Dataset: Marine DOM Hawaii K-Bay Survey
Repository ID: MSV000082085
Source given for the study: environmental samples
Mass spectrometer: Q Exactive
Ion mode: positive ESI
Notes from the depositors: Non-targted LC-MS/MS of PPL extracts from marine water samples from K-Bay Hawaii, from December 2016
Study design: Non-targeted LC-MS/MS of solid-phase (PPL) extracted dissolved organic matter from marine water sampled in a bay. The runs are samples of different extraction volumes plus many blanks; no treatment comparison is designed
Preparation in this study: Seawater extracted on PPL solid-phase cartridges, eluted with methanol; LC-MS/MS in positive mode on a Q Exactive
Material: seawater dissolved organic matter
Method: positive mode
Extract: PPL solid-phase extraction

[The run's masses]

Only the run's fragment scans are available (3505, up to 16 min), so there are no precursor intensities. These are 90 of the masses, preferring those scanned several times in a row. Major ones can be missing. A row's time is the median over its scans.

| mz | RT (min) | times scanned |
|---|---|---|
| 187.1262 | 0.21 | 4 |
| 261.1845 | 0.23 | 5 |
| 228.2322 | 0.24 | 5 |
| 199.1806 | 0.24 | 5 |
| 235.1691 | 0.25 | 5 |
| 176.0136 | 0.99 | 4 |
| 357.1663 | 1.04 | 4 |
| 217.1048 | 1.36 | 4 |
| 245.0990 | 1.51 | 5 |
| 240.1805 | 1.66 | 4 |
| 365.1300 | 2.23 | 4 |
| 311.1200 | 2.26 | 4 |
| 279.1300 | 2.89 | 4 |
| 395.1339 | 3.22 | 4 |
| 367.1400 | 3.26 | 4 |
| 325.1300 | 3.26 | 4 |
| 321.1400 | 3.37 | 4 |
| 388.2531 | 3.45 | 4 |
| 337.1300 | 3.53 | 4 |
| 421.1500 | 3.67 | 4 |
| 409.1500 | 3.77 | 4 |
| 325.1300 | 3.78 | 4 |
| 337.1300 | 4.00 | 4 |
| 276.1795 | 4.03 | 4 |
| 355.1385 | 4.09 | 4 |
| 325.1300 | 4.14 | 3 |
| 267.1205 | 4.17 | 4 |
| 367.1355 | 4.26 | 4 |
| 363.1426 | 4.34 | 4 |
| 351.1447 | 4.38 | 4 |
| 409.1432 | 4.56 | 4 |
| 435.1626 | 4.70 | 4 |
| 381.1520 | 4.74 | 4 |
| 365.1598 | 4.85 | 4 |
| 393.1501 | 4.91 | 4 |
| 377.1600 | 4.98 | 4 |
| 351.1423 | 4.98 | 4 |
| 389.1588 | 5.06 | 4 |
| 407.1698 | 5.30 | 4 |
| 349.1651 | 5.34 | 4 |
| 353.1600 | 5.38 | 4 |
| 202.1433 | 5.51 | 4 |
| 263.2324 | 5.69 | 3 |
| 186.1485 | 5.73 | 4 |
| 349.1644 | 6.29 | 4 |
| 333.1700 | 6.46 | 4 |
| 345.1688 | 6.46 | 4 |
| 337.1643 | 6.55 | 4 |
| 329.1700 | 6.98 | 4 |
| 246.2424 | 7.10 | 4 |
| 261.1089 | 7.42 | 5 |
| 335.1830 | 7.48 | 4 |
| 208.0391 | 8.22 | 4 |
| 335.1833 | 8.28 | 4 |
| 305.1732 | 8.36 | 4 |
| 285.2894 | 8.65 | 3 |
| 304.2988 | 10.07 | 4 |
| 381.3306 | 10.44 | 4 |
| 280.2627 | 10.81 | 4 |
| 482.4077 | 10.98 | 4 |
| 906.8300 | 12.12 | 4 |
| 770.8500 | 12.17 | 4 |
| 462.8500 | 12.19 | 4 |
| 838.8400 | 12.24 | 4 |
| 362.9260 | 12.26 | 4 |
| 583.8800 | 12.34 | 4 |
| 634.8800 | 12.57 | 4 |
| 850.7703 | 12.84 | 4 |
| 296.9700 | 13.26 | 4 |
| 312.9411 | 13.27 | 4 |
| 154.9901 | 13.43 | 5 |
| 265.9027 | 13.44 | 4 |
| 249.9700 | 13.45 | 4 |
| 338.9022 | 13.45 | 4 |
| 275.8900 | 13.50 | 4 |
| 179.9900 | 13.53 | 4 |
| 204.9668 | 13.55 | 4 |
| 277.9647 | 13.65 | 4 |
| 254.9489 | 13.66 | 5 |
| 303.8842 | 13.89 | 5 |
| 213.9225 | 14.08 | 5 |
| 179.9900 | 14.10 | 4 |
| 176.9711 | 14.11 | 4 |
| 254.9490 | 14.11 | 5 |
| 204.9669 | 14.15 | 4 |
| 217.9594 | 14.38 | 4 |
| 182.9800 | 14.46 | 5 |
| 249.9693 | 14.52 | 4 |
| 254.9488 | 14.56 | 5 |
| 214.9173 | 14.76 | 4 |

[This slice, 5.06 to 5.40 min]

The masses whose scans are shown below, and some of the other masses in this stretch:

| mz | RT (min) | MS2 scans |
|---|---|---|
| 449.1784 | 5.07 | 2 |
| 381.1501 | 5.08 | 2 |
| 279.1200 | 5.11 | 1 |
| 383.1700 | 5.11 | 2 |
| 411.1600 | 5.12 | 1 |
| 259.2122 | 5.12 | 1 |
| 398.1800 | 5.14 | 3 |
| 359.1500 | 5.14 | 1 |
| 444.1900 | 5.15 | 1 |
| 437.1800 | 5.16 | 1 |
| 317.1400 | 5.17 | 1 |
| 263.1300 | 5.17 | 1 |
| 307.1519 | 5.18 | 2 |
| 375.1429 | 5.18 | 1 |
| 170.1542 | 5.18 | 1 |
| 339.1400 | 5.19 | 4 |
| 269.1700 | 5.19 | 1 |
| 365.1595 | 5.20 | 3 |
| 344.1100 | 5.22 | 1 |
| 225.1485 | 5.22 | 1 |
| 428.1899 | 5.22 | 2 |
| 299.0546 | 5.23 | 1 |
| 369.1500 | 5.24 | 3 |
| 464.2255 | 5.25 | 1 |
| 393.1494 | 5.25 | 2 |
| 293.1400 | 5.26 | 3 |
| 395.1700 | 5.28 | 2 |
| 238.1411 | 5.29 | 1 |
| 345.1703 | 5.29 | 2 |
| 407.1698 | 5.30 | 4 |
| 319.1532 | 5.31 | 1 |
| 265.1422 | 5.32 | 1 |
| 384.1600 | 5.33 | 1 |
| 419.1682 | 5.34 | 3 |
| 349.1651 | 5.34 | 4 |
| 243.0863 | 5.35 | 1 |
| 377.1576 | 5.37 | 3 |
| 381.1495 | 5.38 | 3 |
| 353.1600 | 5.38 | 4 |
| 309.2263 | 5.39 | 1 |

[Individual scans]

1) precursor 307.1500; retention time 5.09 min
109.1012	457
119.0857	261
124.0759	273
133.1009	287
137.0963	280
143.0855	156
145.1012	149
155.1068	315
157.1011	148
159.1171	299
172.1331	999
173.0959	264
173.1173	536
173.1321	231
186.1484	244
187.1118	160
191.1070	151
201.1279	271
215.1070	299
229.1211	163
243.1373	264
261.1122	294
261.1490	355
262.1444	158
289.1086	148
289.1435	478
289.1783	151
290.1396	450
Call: Low-mass fragments fit 157.1011 C12H13+, 145.1012 C11H13+, 143.0855 C11H11+, 133.1009 C10H13+, 119.0857 C9H11+, 109.1012 C8H13+.

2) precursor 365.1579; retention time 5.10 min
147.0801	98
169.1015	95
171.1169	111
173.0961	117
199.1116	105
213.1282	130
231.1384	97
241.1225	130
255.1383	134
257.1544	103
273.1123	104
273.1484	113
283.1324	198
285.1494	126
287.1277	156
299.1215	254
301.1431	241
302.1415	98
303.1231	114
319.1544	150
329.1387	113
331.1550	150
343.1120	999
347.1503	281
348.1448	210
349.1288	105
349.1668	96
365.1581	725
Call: Ion formula probably C19H25O7+. Confidence 0.72.
Peak assignments: 147.0801 = C10H11O+; 169.1015 = C13H13+; 171.1169 = C13H15+; 173.0961 = C12H13O+; 199.1116 = C14H15O+; 213.1282 = C15H17O+; 231.1384 = C15H19O2+; 241.1225 = C16H17O2+; 255.1383 = C17H19O2+; 257.1544 = C17H21O2+; 273.1123 = C16H17O4+ (C3H8O3 lost); 273.1484 = C17H21O3+ (C2H4O4 lost); 283.1324 = C18H19O3+; 285.1494 = C18H21O3+ (CH4O4 lost); 287.1277 = C17H19O4+ (C2H6O3 lost); 301.1431 = C18H21O4+ (CH2O2 + H2O lost); 303.1231 = C17H19O5+ (C2H6O2 lost); 319.1544 = C18H23O5+ (CH2O2 lost); 329.1387 = C19H21O5+ (2 H2O lost); 347.1503 = C19H23O6+ (H2O lost); 349.1288 = C18H21O7+ (CH4 lost); 365.1581 = precursor

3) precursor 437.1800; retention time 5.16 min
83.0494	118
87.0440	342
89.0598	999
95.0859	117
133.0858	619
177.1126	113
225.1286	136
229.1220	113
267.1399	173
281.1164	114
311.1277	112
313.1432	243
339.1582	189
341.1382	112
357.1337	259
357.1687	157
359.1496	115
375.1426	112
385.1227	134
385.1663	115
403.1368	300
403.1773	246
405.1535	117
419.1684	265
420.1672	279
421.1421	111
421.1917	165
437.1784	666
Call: Ion formula probably C22H29O9+. Confidence 0.59. Likely class: Prenol lipids.
Ranked candidates for C22H28O9 [M+H]+: holocanthone, CC(=O)OC1C(=O)OC2CC3C(C)=CC(=O)C(O)C3(C)C3C4(O)OCC23C1C(C)C4O (0.38); Samaderine X, CC(=O)OC1C(=O)OC2CC3C(C)=CC(=O)C(O)C3(C)C3C(O)C(O)C4(C)OCC23C14 (0.09); something else (0.53)
Peak assignments: 83.0494 = C5H7O+; 87.0440 = C4H7O2+; 89.0598 = C4H9O2+; 95.0859 = C7H11+; 133.0858 = C6H13O3+; 177.1126 = C8H17O4+; 225.1286 = C16H17O+; 229.1220 = C15H17O2+; 267.1399 = C18H19O2+; 311.1277 = C19H19O4+; 313.1432 = C19H21O4+; 339.1582 = C21H23O4+; 341.1382 = C20H21O5+; 357.1337 = C20H21O6+; 357.1687 = C21H25O5+ (CH4O4 lost); 359.1496 = C20H23O6+ (C2H6O3 lost); 375.1426 = C20H23O7+ (C2H6O2 lost); 403.1368 = C21H23O8+; 405.1535 = C21H25O8+ (CH4O lost); 419.1684 = C22H27O8+ (H2O lost); 437.1784 = precursor

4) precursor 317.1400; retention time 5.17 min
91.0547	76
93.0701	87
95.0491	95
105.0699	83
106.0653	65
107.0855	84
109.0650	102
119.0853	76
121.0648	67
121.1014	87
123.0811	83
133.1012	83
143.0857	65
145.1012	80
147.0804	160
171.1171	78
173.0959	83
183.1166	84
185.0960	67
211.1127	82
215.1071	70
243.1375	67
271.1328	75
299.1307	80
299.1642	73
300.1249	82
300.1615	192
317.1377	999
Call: Ion formula probably C18H21O5+. This ion alone may not settle the call. Confidence 0.60.
Peak assignments: 91.0547 = C7H7+; 93.0701 = C7H9+; 95.0491 = C6H7O+; 105.0699 = C8H9+; 107.0855 = C8H11+; 109.0650 = C7H9O+; 119.0853 = C9H11+; 121.0648 = C8H9O+; 121.1014 = C9H13+; 123.0811 = C8H11O+; 133.1012 = C10H13+; 143.0857 = C11H11+; 145.1012 = C11H13+; 147.0804 = C10H11O+; 171.1171 = C13H15+; 173.0959 = C12H13O+; 183.1166 = C14H15+; 185.0960 = C13H13O+; 211.1127 = C15H15O+; 215.1071 = C14H15O2+; 243.1375 = C16H19O2+ (C2H2O3 lost); 271.1328 = C17H19O3+ (CH2O2 lost); 317.1377 = precursor

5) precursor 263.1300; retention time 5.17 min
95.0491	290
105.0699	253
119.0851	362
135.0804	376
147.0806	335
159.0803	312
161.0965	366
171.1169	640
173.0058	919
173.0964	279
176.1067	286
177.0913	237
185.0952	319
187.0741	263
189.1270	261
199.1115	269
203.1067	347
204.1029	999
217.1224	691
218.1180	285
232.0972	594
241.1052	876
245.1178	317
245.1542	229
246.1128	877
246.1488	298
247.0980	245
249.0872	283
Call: Low-mass fragments fit 171.1169 C13H15+, 119.0851 C9H11+, 105.0699 C8H9+.

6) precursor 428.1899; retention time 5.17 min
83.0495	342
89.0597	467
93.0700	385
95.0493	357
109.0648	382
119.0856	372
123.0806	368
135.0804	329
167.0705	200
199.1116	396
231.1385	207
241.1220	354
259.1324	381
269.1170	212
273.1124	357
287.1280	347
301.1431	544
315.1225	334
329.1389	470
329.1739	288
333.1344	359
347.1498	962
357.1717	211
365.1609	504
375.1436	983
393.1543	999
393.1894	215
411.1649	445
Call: Ion formula probably C20H30NO9+. Confidence 0.71.
Peak assignments: 83.0495 = C5H7O+; 89.0597 = C4H9O2+; 93.0700 = C7H9+; 95.0493 = C6H7O+; 109.0648 = C7H9O+; 119.0856 = C9H11+; 123.0806 = C8H11O+; 135.0804 = C9H11O+; 167.0705 = C9H11O3+; 199.1116 = C14H15O+; 231.1385 = C15H19O2+; 259.1324 = C16H19O3+; 269.1170 = C17H17O3+; 287.1280 = C17H19O4+; 301.1431 = C18H21O4+; 315.1225 = C18H19O5+; 329.1389 = C19H21O5+; 333.1344 = C18H21O6+; 347.1498 = C19H23O6+; 365.1609 = C19H25O7+ (CH5NO2 lost); 375.1436 = C20H23O7+ (2 H2O + NH3 lost); 393.1543 = C20H25O8+ (H2O + NH3 lost); 411.1649 = C20H27O9+ (NH3 lost)

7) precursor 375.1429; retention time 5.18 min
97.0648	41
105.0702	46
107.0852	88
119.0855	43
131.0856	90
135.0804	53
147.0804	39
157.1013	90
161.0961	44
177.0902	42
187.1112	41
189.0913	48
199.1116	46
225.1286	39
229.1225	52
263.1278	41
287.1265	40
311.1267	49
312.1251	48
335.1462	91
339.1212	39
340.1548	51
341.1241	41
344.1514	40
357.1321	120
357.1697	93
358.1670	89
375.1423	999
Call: Ion formula probably C20H23O7+. Confidence 0.84.
Peak assignments: 97.0648 = C6H9O+; 105.0702 = C8H9+; 107.0852 = C8H11+; 119.0855 = C9H11+; 131.0856 = C10H11+; 135.0804 = C9H11O+; 147.0804 = C10H11O+; 157.1013 = C12H13+; 161.0961 = C11H13O+; 177.0902 = C11H13O2+; 187.1112 = C13H15O+; 189.0913 = C12H13O2+; 199.1116 = C14H15O+; 225.1286 = C16H17O+; 229.1225 = C15H17O2+; 263.1278 = C15H19O4+; 287.1265 = C17H19O4+ (C3H4O3 lost); 311.1267 = C19H19O4+ (CH2O2 + H2O lost); 339.1212 = C20H19O5+ (2 H2O lost); 357.1321 = C20H21O6+ (H2O lost); 375.1423 = precursor

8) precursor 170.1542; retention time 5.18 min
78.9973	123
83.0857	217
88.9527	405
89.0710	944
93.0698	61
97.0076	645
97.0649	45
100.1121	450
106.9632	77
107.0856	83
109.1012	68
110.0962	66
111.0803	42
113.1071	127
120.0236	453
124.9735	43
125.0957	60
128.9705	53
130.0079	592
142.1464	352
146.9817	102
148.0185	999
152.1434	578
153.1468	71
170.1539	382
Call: C10H20NO+; most likely C10H19NO as [M+H]+. No structure assigned. Much of the strong signal is not assigned to this ion.

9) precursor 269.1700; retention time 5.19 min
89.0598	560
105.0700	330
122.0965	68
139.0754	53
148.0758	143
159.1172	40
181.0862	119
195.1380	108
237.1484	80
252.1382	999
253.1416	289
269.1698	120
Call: Low-mass fragments fit 122.0965 C8H12N+, 105.0700 C8H9+, 89.0598 C4H9O2+. Commonly read as 89.0598 (polyethylene glycol unit), though other structures fit.

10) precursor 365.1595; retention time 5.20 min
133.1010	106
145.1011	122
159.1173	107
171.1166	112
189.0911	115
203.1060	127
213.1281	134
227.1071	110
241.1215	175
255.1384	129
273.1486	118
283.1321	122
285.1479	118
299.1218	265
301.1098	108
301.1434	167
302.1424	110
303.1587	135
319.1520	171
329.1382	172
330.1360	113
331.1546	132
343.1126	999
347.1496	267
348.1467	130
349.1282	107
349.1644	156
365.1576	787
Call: Ion formula probably C19H25O7+. Confidence 0.72.
Peak assignments: 133.1010 = C10H13+; 145.1011 = C11H13+; 159.1173 = C12H15+; 171.1166 = C13H15+; 189.0911 = C12H13O2+; 203.1060 = C13H15O2+; 213.1281 = C15H17O+; 227.1071 = C15H15O2+; 241.1215 = C16H17O2+; 255.1384 = C17H19O2+; 273.1486 = C17H21O3+ (C2H4O4 lost); 283.1321 = C18H19O3+; 285.1479 = C18H21O3+ (CH4O4 lost); 301.1434 = C18H21O4+ (CH2O2 + H2O lost); 303.1587 = C18H23O4+ (CH2O3 lost); 319.1520 = C18H23O5+ (CH2O2 lost); 329.1382 = C19H21O5+ (2 H2O lost); 347.1496 = C19H23O6+ (H2O lost); 349.1282 = C18H21O7+ (CH4 lost); 365.1576 = precursor

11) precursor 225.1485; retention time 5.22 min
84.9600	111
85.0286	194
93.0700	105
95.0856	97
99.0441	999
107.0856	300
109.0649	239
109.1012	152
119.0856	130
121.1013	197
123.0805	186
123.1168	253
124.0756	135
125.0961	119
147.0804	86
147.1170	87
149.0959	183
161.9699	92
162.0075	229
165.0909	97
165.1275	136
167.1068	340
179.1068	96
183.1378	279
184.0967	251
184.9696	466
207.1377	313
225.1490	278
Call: C13H21O3+; most likely C13H20O3 as [M+H]+. No structure assigned. Confidence 0.80.
Peak assignments: 85.0286 = C4H5O2+; 93.0700 = C7H9+; 95.0856 = C7H11+; 99.0441 = C5H7O2+; 107.0856 = C8H11+; 109.0649 = C7H9O+; 109.1012 = C8H13+; 119.0856 = C9H11+; 121.1013 = C9H13+; 123.0805 = C8H11O+; 123.1168 = C9H15+; 125.0961 = C8H13O+; 147.0804 = C10H11O+; 147.1170 = C11H15+ (C2H6O3 lost); 149.0959 = C10H13O+ (C3H8O2 lost); 165.0909 = C10H13O2+ (C3H8O lost); 165.1275 = C11H17O+ (C2H4O2 lost); 167.1068 = C10H15O2+ (C3H6O lost); 179.1068 = C11H15O2+ (C2H6O lost); 183.1378 = C11H19O2+ (C2H2O lost); 207.1377 = C13H19O2+ (H2O lost); 225.1490 = precursor

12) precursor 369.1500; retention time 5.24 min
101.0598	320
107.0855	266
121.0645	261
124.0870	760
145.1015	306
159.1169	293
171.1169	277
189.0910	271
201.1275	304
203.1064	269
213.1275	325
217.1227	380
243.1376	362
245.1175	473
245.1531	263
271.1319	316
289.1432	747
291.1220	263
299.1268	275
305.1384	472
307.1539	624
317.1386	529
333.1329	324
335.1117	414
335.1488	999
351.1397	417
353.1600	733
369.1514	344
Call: Losses from the precursor: H2O to 351.1397. Low-mass fragments fit 171.1169 C13H15+, 159.1169 C12H15+, 145.1015 C11H13+, 107.0855 C8H11+. Ranked ion formulas (unconfirmed): C16H26NaO8+, score 0.09.

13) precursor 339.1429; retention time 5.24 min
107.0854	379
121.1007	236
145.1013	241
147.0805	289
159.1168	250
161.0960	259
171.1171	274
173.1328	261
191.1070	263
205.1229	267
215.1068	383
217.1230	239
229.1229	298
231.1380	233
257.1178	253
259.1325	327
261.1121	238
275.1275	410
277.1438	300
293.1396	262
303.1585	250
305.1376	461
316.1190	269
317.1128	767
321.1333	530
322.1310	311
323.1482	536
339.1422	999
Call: Ion formula C17H23O7+; adduct and structure open. This ion alone may not settle the call. Confidence 0.91.
Peak assignments: 107.0854 = C8H11+; 121.1007 = C9H13+; 145.1013 = C11H13+; 147.0805 = C10H11O+; 159.1168 = C12H15+; 161.0960 = C11H13O+; 171.1171 = C13H15+; 173.1328 = C13H17+; 191.1070 = C12H15O2+; 205.1229 = C13H17O2+; 215.1068 = C14H15O2+; 217.1230 = C14H17O2+; 229.1229 = C15H17O2+; 231.1380 = C15H19O2+; 257.1178 = C16H17O3+; 259.1325 = C16H19O3+ (CH4O4 lost); 261.1121 = C15H17O4+ (C2H6O3 lost); 275.1275 = C16H19O4+ (CH2O2 + H2O lost); 277.1438 = C16H21O4+ (CH2O3 lost); 293.1396 = C16H21O5+ (CH2O2 lost); 321.1333 = C17H21O6+ (H2O lost); 339.1422 = precursor

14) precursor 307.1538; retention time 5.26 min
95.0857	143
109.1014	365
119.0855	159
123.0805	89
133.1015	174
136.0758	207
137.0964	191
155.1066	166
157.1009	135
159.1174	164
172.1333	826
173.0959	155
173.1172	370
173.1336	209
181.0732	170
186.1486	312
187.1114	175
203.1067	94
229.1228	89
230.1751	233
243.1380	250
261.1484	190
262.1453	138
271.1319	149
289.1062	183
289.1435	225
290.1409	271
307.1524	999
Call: C17H23O5+; most likely C17H22O5 as [M+H]+. No structure assigned. Confidence 0.77.
Peak assignments: 95.0857 = C7H11+; 109.1014 = C8H13+; 119.0855 = C9H11+; 123.0805 = C8H11O+; 133.1015 = C10H13+; 137.0964 = C9H13O+; 155.1066 = C9H15O2+; 157.1009 = C12H13+; 159.1174 = C12H15+; 173.0959 = C12H13O+; 173.1172 = C9H17O3+; 173.1336 = C13H17+; 187.1114 = C13H15O+; 203.1067 = C13H15O2+; 229.1228 = C15H17O2+ (C2H6O3 lost); 243.1380 = C16H19O2+ (CH2O2 + H2O lost); 261.1484 = C16H21O3+ (CH2O2 lost); 271.1319 = C17H19O3+ (2 H2O lost); 289.1435 = C17H21O4+ (H2O lost); 307.1524 = precursor

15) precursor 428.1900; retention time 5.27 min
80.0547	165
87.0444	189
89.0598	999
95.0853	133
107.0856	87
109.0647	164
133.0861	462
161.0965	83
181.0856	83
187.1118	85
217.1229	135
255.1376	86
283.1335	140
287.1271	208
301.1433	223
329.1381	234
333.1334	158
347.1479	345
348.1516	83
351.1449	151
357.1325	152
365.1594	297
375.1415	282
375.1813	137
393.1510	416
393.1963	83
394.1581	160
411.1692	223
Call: C20H30NO9+; most likely C20H26O9 as [M+NH4]+. No structure assigned. This scan alone may not settle the call. Confidence 0.92.
Peak assignments: 87.0444 = C4H7O2+; 89.0598 = C4H9O2+; 95.0853 = C7H11+; 107.0856 = C8H11+; 109.0647 = C7H9O+; 133.0861 = C6H13O3+; 161.0965 = C11H13O+; 181.0856 = C10H13O3+; 187.1118 = C13H15O+; 217.1229 = C14H17O2+; 255.1376 = C17H19O2+; 283.1335 = C18H19O3+; 287.1271 = C17H19O4+; 301.1433 = C18H21O4+; 329.1381 = C19H21O5+; 333.1334 = C18H21O6+; 347.1479 = C19H23O6+; 351.1449 = C18H23O7+ (C2H7NO2 lost); 357.1325 = C20H21O6+; 365.1594 = C19H25O7+ (CH5NO2 lost); 375.1415 = C20H23O7+ (2 H2O + NH3 lost)

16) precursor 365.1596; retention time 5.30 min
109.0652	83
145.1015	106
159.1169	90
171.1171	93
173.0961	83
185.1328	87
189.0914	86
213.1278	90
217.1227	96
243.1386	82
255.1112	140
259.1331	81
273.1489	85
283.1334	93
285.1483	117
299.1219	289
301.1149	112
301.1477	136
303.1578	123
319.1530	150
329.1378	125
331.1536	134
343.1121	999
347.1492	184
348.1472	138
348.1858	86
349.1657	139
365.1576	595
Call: C19H25O7+; most likely C19H24O7 as [M+H]+. No structure assigned.

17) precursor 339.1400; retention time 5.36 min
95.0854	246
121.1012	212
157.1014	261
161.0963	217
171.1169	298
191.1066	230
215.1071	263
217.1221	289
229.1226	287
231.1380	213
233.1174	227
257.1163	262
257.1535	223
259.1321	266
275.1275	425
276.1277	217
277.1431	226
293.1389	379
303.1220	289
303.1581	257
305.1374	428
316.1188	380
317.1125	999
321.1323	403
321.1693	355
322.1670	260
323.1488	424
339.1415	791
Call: Low-mass fragments fit 171.1169 C13H15+, 157.1014 C12H13+, 121.1012 C9H13+, 95.0854 C7H11+.

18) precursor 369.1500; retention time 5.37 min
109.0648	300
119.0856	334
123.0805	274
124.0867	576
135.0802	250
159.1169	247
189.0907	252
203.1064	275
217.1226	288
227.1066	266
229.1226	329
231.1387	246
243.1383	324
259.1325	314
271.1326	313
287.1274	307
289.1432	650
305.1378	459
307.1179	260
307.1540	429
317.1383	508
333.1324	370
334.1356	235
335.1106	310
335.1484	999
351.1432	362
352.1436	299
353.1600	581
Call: Low-mass fragments fit 159.1169 C12H15+, 119.0856 C9H11+.

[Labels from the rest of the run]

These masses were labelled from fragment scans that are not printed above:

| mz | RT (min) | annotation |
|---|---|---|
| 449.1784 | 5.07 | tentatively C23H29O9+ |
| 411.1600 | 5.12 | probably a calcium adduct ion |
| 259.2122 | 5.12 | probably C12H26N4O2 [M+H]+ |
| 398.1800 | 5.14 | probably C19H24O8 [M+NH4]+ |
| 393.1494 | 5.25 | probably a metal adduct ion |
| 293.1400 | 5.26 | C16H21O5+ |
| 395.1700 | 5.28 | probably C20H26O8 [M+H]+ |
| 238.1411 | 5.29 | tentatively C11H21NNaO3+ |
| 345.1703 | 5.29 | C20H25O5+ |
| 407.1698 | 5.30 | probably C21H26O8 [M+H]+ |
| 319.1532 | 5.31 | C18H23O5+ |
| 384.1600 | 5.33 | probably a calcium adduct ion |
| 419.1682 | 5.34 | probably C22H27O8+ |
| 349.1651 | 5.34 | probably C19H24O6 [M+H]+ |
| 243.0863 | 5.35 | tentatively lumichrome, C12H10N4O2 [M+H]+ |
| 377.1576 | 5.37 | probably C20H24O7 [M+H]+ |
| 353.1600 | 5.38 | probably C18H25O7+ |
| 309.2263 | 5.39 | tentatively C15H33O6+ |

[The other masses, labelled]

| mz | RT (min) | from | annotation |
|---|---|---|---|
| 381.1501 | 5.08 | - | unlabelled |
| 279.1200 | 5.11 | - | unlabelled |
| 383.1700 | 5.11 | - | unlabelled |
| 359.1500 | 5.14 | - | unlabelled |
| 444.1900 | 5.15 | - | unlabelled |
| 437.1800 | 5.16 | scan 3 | tentatively C22H29O9+ |
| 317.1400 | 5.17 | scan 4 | tentatively C18H21O5+ |
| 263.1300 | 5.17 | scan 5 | unlabelled |
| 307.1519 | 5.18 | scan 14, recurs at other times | probably C17H22O5 [M+H]+ (perhaps background, or a peak's tail) |
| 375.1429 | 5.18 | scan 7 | tentatively C20H23O7+ |
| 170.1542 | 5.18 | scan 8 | probably C10H19NO [M+H]+ (the spectrum may be mixed) |
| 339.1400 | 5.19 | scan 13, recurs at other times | probably C17H23O7+ (perhaps background, or a peak's tail) |
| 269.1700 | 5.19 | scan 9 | unlabelled |
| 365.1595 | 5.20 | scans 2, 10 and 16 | probably C19H24O7 [M+H]+ |
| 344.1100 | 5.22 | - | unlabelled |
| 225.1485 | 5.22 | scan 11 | probably C13H20O3 [M+H]+ |
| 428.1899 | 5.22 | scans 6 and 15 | probably C20H26O9 [M+NH4]+ |
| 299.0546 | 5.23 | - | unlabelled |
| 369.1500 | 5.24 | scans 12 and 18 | unlabelled |
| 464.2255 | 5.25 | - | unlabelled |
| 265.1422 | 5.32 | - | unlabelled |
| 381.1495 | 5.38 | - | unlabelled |